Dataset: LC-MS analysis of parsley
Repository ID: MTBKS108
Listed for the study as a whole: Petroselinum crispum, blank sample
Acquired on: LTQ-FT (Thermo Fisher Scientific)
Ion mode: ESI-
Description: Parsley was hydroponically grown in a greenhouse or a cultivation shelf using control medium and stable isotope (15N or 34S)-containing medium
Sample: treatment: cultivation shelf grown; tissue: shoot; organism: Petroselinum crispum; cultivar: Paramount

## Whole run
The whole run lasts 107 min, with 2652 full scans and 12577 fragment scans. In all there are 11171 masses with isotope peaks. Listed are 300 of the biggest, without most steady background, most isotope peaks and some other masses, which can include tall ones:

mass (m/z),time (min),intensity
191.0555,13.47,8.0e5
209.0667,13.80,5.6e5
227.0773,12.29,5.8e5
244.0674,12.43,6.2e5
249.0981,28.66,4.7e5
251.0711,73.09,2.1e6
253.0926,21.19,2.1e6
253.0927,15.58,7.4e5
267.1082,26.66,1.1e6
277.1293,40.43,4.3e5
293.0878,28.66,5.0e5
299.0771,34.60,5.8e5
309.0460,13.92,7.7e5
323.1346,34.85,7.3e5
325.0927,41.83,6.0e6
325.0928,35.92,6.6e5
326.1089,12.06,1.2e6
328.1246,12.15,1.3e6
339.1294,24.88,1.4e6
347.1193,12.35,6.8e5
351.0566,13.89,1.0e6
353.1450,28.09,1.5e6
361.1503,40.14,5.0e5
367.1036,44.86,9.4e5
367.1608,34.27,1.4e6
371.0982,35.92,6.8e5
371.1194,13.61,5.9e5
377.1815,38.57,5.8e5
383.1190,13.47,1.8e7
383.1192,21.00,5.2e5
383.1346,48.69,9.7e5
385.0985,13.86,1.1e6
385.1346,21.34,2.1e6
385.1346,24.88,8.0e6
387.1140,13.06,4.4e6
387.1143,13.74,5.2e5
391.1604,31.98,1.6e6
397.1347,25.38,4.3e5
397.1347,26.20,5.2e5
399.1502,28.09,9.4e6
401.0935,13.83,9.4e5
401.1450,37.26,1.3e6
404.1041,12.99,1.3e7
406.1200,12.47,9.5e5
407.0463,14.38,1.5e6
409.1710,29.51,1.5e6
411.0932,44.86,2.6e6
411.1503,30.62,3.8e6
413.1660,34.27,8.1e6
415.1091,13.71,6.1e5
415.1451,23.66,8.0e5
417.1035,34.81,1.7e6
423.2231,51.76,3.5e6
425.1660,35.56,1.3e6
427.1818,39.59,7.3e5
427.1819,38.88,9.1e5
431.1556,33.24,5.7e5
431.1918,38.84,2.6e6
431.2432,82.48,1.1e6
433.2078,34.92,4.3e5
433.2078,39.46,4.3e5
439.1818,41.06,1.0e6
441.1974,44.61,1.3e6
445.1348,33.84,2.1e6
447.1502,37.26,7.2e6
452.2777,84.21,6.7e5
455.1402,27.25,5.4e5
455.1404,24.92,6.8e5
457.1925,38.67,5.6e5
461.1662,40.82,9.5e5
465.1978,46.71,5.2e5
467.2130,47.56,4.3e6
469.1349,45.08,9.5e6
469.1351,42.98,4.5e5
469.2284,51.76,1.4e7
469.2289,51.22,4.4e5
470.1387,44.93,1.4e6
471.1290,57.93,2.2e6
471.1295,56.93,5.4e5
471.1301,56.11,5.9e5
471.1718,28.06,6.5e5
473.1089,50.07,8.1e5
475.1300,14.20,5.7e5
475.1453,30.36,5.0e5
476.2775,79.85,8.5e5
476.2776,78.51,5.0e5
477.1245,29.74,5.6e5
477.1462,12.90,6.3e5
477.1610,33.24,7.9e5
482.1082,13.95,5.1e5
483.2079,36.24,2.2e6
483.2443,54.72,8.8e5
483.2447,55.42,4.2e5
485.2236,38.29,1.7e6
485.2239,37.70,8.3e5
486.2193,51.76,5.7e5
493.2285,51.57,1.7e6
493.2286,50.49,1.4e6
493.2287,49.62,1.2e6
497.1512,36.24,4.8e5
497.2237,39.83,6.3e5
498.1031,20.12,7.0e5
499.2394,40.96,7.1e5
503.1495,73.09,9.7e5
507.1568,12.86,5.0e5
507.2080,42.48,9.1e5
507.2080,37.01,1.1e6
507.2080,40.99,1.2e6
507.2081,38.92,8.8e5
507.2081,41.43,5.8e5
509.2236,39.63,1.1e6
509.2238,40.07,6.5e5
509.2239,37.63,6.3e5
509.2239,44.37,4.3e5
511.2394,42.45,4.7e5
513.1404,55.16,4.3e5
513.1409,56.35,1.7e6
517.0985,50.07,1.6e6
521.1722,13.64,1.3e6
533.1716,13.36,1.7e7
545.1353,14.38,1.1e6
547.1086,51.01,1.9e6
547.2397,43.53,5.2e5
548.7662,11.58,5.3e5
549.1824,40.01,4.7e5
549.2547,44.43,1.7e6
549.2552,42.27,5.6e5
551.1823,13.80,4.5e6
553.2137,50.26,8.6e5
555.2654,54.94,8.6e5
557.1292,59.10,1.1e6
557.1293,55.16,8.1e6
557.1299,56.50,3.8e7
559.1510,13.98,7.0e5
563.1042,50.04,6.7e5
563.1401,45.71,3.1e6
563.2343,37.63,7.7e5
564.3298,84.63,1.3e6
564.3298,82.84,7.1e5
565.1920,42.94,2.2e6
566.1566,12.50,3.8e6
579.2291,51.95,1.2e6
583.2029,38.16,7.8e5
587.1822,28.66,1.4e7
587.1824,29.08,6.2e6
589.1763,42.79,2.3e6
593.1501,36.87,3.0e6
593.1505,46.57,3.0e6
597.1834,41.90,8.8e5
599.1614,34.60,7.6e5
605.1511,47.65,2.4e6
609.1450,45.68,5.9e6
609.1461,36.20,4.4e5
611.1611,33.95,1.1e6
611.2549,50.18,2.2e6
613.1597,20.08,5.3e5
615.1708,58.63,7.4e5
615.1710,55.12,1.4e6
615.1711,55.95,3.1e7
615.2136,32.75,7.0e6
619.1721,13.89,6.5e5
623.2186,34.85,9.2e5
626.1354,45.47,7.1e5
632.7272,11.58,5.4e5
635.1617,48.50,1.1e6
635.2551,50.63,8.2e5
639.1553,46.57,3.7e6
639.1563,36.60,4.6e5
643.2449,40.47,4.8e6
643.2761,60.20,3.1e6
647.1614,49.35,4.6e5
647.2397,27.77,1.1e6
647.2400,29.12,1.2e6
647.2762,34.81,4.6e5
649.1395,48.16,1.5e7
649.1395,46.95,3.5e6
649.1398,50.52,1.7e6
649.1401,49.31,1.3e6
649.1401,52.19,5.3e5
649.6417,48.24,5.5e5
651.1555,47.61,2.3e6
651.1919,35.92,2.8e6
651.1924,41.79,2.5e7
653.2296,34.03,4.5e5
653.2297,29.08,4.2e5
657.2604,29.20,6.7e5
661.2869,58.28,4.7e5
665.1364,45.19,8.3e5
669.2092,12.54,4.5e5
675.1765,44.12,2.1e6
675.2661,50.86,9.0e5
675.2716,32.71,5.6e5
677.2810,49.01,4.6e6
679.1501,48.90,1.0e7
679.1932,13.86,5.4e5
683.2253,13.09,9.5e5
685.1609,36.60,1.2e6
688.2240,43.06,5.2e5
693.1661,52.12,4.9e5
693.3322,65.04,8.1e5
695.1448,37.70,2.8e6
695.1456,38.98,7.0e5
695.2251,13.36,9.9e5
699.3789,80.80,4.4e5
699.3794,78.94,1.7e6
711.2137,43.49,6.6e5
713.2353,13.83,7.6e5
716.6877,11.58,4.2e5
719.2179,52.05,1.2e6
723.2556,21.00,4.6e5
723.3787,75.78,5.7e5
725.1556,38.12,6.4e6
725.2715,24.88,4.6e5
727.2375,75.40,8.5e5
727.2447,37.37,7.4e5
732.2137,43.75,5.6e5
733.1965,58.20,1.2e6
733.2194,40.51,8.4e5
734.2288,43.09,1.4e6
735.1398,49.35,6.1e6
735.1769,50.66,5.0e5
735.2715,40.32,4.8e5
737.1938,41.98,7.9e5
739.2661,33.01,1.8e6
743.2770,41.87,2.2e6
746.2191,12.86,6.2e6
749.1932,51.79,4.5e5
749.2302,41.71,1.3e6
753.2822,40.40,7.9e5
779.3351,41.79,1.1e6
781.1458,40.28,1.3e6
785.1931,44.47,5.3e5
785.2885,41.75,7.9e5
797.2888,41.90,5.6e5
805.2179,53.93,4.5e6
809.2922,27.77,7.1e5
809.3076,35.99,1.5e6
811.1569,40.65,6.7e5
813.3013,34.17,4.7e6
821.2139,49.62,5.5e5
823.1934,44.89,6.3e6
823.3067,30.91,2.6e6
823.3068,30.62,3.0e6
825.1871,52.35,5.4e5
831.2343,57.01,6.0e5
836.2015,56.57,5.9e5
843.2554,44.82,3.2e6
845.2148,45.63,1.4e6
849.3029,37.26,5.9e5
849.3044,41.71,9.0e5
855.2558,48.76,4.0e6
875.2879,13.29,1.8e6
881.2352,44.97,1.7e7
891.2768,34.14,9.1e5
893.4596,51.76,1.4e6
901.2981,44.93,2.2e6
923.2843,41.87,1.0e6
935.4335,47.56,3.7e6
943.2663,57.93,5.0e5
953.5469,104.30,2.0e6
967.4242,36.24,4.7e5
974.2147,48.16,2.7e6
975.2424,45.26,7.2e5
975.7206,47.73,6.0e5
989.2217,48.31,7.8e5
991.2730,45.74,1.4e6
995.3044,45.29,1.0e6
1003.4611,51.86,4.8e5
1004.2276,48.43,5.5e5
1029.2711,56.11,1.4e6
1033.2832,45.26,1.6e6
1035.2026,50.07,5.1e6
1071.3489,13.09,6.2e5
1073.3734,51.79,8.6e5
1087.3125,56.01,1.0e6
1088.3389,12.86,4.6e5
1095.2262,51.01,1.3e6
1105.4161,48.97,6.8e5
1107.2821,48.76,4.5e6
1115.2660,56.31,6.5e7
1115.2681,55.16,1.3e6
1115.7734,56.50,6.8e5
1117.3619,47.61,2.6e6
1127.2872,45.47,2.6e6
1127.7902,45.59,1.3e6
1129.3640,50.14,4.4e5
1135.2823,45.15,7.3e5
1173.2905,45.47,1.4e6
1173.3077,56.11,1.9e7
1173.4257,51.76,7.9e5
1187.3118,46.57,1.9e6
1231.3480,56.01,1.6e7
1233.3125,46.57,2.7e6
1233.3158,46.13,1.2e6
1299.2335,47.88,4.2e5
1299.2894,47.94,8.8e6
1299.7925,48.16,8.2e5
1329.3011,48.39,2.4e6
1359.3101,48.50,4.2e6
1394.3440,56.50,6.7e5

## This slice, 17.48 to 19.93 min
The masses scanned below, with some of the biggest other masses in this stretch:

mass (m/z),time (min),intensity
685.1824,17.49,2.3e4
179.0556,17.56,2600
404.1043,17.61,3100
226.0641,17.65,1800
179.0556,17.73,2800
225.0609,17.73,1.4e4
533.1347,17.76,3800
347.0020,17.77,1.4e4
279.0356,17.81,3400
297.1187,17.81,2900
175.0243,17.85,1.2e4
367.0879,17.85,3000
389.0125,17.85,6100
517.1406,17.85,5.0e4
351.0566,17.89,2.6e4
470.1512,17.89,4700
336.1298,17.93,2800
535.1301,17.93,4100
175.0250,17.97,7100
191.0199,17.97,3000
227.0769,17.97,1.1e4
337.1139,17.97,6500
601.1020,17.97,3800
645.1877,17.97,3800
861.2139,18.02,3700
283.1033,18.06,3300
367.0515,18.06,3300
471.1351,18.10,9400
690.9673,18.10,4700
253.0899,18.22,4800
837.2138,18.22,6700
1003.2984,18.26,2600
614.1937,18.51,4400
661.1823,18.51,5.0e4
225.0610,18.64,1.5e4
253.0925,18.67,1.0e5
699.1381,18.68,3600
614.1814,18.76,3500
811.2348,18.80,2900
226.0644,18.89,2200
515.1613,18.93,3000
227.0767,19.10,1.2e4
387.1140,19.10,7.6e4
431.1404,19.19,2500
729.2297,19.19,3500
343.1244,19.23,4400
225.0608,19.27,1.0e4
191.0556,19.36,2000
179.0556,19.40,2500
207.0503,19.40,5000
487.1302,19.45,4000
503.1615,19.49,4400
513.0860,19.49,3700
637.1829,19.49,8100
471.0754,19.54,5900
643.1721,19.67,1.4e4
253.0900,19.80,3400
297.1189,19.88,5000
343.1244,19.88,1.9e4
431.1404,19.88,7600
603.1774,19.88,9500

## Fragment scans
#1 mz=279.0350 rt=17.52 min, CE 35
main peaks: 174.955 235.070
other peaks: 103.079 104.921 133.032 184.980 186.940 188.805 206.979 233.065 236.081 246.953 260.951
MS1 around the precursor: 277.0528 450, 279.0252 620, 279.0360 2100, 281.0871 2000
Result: Reads as inorganic or metal-containing ion. Estimated probability 0.65.

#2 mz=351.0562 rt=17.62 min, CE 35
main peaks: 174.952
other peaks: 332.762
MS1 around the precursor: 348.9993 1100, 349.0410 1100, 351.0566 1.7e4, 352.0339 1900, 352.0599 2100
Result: Reads as inorganic or metal-containing ion. Estimated probability 0.65.

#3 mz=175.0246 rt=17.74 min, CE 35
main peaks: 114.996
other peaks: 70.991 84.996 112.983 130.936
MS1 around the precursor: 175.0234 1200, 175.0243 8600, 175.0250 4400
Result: Tentative composition C6H7O6-. This scan alone may not settle the call. Some main peaks are unassigned, so the spectrum may be mixed.

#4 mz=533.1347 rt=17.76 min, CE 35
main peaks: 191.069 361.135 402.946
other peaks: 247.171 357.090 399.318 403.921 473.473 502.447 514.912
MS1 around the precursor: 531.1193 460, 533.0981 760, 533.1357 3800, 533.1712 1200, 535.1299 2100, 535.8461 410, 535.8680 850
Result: Ranked ion formulas (unconfirmed): C23H25N4O9S-, score 0.09. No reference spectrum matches.

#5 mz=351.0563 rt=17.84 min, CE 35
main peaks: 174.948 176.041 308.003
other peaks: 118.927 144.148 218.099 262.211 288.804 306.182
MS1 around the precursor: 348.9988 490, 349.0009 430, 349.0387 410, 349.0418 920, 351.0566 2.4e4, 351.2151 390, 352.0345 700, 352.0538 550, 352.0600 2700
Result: Tentative composition C12H15O12-. This scan alone may not settle the call. Some main peaks are unassigned, so the spectrum may be mixed.

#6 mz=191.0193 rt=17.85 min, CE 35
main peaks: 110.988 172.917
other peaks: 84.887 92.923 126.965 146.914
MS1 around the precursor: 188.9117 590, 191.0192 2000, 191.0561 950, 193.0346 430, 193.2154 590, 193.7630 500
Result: Tentative composition C6H7O7-. This scan alone may not settle the call. Some main peaks are unassigned, so the spectrum may be mixed.

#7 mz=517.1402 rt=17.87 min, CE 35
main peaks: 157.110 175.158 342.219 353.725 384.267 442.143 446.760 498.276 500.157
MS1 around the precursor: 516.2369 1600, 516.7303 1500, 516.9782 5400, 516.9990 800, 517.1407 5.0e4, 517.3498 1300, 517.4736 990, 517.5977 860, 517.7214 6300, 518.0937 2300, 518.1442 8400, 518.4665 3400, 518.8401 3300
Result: Tentative composition C18H29O17-. This scan alone may not settle the call. Some main peaks are unassigned, so the spectrum may be mixed.

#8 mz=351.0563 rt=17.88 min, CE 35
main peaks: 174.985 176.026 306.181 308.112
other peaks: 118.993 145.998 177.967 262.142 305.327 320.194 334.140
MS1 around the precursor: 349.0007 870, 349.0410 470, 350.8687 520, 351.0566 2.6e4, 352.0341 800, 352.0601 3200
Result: Tentative composition C12H15O12-. This scan alone may not settle the call. Some main peaks are unassigned, so the spectrum may be mixed.

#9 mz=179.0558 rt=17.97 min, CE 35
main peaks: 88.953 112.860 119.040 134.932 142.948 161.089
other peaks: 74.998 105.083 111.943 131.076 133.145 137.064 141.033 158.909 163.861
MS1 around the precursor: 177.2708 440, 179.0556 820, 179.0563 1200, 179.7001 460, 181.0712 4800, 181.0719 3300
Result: Tentative composition C6H11O6-. This scan alone may not settle the call. Some main peaks are unassigned, so the spectrum may be mixed. The spectrum may be mixed.

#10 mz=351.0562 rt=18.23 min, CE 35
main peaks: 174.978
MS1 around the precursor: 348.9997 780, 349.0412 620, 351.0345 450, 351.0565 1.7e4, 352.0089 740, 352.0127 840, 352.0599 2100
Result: Reads as inorganic or metal-containing ion. Estimated probability 0.65.

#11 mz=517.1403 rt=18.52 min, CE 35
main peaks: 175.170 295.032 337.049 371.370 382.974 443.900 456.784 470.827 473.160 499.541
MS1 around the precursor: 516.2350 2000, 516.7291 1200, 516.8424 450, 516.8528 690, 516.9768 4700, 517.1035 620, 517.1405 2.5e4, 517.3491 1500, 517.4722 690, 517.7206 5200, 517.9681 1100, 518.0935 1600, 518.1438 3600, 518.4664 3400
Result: Tentative composition C18H29O17-. This scan alone may not settle the call. Some main peaks are unassigned, so the spectrum may be mixed.

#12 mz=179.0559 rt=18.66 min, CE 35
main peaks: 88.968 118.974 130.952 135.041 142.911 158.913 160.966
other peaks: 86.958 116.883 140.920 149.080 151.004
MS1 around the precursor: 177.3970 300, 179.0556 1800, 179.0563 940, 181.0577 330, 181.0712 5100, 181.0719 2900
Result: Tentative composition C6H11O6-. Some main peaks are unassigned, so the spectrum may be mixed.

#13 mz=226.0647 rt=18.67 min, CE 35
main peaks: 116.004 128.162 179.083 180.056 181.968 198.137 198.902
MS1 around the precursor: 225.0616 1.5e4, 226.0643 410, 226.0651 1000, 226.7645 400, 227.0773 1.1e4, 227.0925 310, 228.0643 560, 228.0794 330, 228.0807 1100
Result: Tentative composition C7H13O8-. What was isolated is the M+1 isotope of that ion.

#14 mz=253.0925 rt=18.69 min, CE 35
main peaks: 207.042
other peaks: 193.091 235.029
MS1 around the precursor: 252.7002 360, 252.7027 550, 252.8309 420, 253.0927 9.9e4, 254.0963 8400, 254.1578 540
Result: Tentative composition C9H17O8-. This scan alone may not settle the call. Some main peaks are unassigned, so the spectrum may be mixed.

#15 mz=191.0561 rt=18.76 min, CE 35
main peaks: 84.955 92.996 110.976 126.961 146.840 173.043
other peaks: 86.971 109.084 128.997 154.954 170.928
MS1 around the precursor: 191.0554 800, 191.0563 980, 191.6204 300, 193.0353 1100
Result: Tentative composition C7H11O6-. Some main peaks are unassigned, so the spectrum may be mixed. The spectrum may be mixed.

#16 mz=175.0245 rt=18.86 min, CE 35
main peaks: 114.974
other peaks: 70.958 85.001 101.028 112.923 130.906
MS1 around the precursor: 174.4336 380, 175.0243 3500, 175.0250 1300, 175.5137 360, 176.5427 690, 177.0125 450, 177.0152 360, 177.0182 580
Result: Tentative composition C6H7O6-. This scan alone may not settle the call. Some main peaks are unassigned, so the spectrum may be mixed.

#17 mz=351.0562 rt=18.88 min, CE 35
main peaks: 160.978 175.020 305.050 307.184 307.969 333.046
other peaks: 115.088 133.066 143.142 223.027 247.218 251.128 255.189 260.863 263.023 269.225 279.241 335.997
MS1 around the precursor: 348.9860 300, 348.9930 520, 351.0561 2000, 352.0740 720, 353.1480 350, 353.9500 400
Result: Mass differences fit H2O to 333.046. No confident formula. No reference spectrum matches.

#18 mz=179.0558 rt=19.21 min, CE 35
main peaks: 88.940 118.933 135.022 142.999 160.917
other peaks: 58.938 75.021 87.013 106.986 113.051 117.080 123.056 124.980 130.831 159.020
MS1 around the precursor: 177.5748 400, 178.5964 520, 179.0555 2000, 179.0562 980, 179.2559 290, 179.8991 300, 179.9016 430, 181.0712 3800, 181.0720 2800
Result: Tentative composition C6H11O6-. This scan alone may not settle the call. Some main peaks are unassigned, so the spectrum may be mixed.

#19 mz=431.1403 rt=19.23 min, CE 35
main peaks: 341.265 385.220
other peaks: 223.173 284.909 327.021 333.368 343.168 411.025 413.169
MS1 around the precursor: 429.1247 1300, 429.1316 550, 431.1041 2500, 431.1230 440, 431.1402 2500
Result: Tentative composition C20H21ClFN6O2-. Some main peaks are unassigned, so the spectrum may be mixed. The spectrum may be mixed.

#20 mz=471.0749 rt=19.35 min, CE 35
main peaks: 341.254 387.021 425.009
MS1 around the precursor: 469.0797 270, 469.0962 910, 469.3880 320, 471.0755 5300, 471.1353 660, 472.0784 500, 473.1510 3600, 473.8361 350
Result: Ranked ion formulas (unconfirmed): C14H19N2O16-, score 0.08. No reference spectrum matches.

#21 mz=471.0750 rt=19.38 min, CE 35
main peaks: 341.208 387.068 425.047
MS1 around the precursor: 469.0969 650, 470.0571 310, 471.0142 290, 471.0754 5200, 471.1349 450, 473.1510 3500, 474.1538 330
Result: Ranked ion formulas (unconfirmed): C15H23N2O11S2-, score 0.42. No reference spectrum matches.

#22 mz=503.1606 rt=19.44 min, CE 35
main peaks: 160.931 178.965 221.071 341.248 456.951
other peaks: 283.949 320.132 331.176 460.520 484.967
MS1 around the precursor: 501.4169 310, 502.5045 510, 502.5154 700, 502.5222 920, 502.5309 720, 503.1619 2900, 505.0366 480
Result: Tentative composition C18H31O16-. This ion alone may not settle the call. Some main peaks are unassigned, so the spectrum may be mixed.

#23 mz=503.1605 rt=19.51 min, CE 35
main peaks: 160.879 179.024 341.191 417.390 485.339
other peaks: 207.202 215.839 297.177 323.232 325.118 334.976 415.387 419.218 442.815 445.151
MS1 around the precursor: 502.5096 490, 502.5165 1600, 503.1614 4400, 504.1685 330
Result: Tentative composition C18H31O16-. This ion alone may not settle the call. Some main peaks are unassigned, so the spectrum may be mixed.

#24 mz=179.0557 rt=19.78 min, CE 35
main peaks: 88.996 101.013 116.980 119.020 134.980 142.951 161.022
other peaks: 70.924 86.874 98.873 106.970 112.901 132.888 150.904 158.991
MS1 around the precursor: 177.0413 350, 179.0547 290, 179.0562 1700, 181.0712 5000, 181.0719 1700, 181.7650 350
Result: Tentative composition C6H11O6-. This scan alone may not settle the call. Some main peaks are unassigned, so the spectrum may be mixed.

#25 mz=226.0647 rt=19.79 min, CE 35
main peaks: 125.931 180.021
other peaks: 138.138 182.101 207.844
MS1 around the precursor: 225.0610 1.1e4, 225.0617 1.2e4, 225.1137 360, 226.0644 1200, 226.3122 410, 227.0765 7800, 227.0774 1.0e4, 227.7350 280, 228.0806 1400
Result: Tentative composition C7H13O8-. What was isolated is the M+1 isotope of that ion.

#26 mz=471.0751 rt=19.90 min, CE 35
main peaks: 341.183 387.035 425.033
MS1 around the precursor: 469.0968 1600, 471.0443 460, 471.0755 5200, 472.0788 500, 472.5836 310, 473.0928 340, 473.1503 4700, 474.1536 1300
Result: Mass differences fit C2H6O to 425.033. Ranked ion formulas (unconfirmed): C12H24O17P-, score 0.72. Top candidate: [M-H]- of C12H25O17P. Under C12H24O17P-: assigned ions: 425.033 C10H18O16P-, 387.035 C11H16O13P-. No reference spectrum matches.

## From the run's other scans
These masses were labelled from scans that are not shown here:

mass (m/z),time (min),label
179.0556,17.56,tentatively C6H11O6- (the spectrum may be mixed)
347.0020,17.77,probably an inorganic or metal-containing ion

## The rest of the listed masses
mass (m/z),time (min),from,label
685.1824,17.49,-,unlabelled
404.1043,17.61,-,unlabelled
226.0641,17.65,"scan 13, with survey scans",probably an isotope peak of 225.0609
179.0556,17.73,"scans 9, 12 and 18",tentatively C6H11O6- (the spectrum may be mixed)
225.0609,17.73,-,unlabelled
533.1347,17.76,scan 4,unlabelled
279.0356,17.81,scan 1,probably an inorganic or metal-containing ion
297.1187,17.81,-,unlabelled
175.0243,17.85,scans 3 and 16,tentatively C6H7O6- (the spectrum may be mixed)
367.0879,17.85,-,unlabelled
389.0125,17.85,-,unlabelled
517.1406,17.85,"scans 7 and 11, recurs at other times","tentatively C18H29O17- (the spectrum may be mixed) (perhaps background, or a peak's tail)"
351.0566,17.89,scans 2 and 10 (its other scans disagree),probably an inorganic or metal-containing ion
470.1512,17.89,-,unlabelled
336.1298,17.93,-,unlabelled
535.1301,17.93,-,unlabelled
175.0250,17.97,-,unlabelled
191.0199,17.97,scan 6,tentatively C6H7O7- (the spectrum may be mixed)
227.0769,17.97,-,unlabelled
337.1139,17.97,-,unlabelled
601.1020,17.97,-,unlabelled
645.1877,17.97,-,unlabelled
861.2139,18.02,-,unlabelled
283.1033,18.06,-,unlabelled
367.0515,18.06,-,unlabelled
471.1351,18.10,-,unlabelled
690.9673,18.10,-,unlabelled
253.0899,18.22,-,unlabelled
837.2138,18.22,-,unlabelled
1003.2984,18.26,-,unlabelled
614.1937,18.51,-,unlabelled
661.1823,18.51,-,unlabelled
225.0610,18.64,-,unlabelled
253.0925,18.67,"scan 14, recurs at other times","tentatively C9H17O8- (the spectrum may be mixed) (perhaps background, or a peak's tail)"
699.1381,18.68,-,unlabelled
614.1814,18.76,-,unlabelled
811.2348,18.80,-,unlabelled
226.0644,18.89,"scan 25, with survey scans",probably an isotope peak of 225.0610
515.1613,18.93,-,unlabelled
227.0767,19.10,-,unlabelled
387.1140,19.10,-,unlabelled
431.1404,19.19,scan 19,tentatively C20H21ClFN6O2- (the spectrum may be mixed)
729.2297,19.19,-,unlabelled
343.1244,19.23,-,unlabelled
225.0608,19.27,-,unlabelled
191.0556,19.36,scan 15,tentatively C7H11O6- (the spectrum may be mixed)
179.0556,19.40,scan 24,tentatively C6H11O6- (the spectrum may be mixed)
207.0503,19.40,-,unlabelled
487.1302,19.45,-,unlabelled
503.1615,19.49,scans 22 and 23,tentatively C18H31O16- (the spectrum may be mixed)
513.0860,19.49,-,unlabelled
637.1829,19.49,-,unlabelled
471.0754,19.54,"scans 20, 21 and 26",unlabelled
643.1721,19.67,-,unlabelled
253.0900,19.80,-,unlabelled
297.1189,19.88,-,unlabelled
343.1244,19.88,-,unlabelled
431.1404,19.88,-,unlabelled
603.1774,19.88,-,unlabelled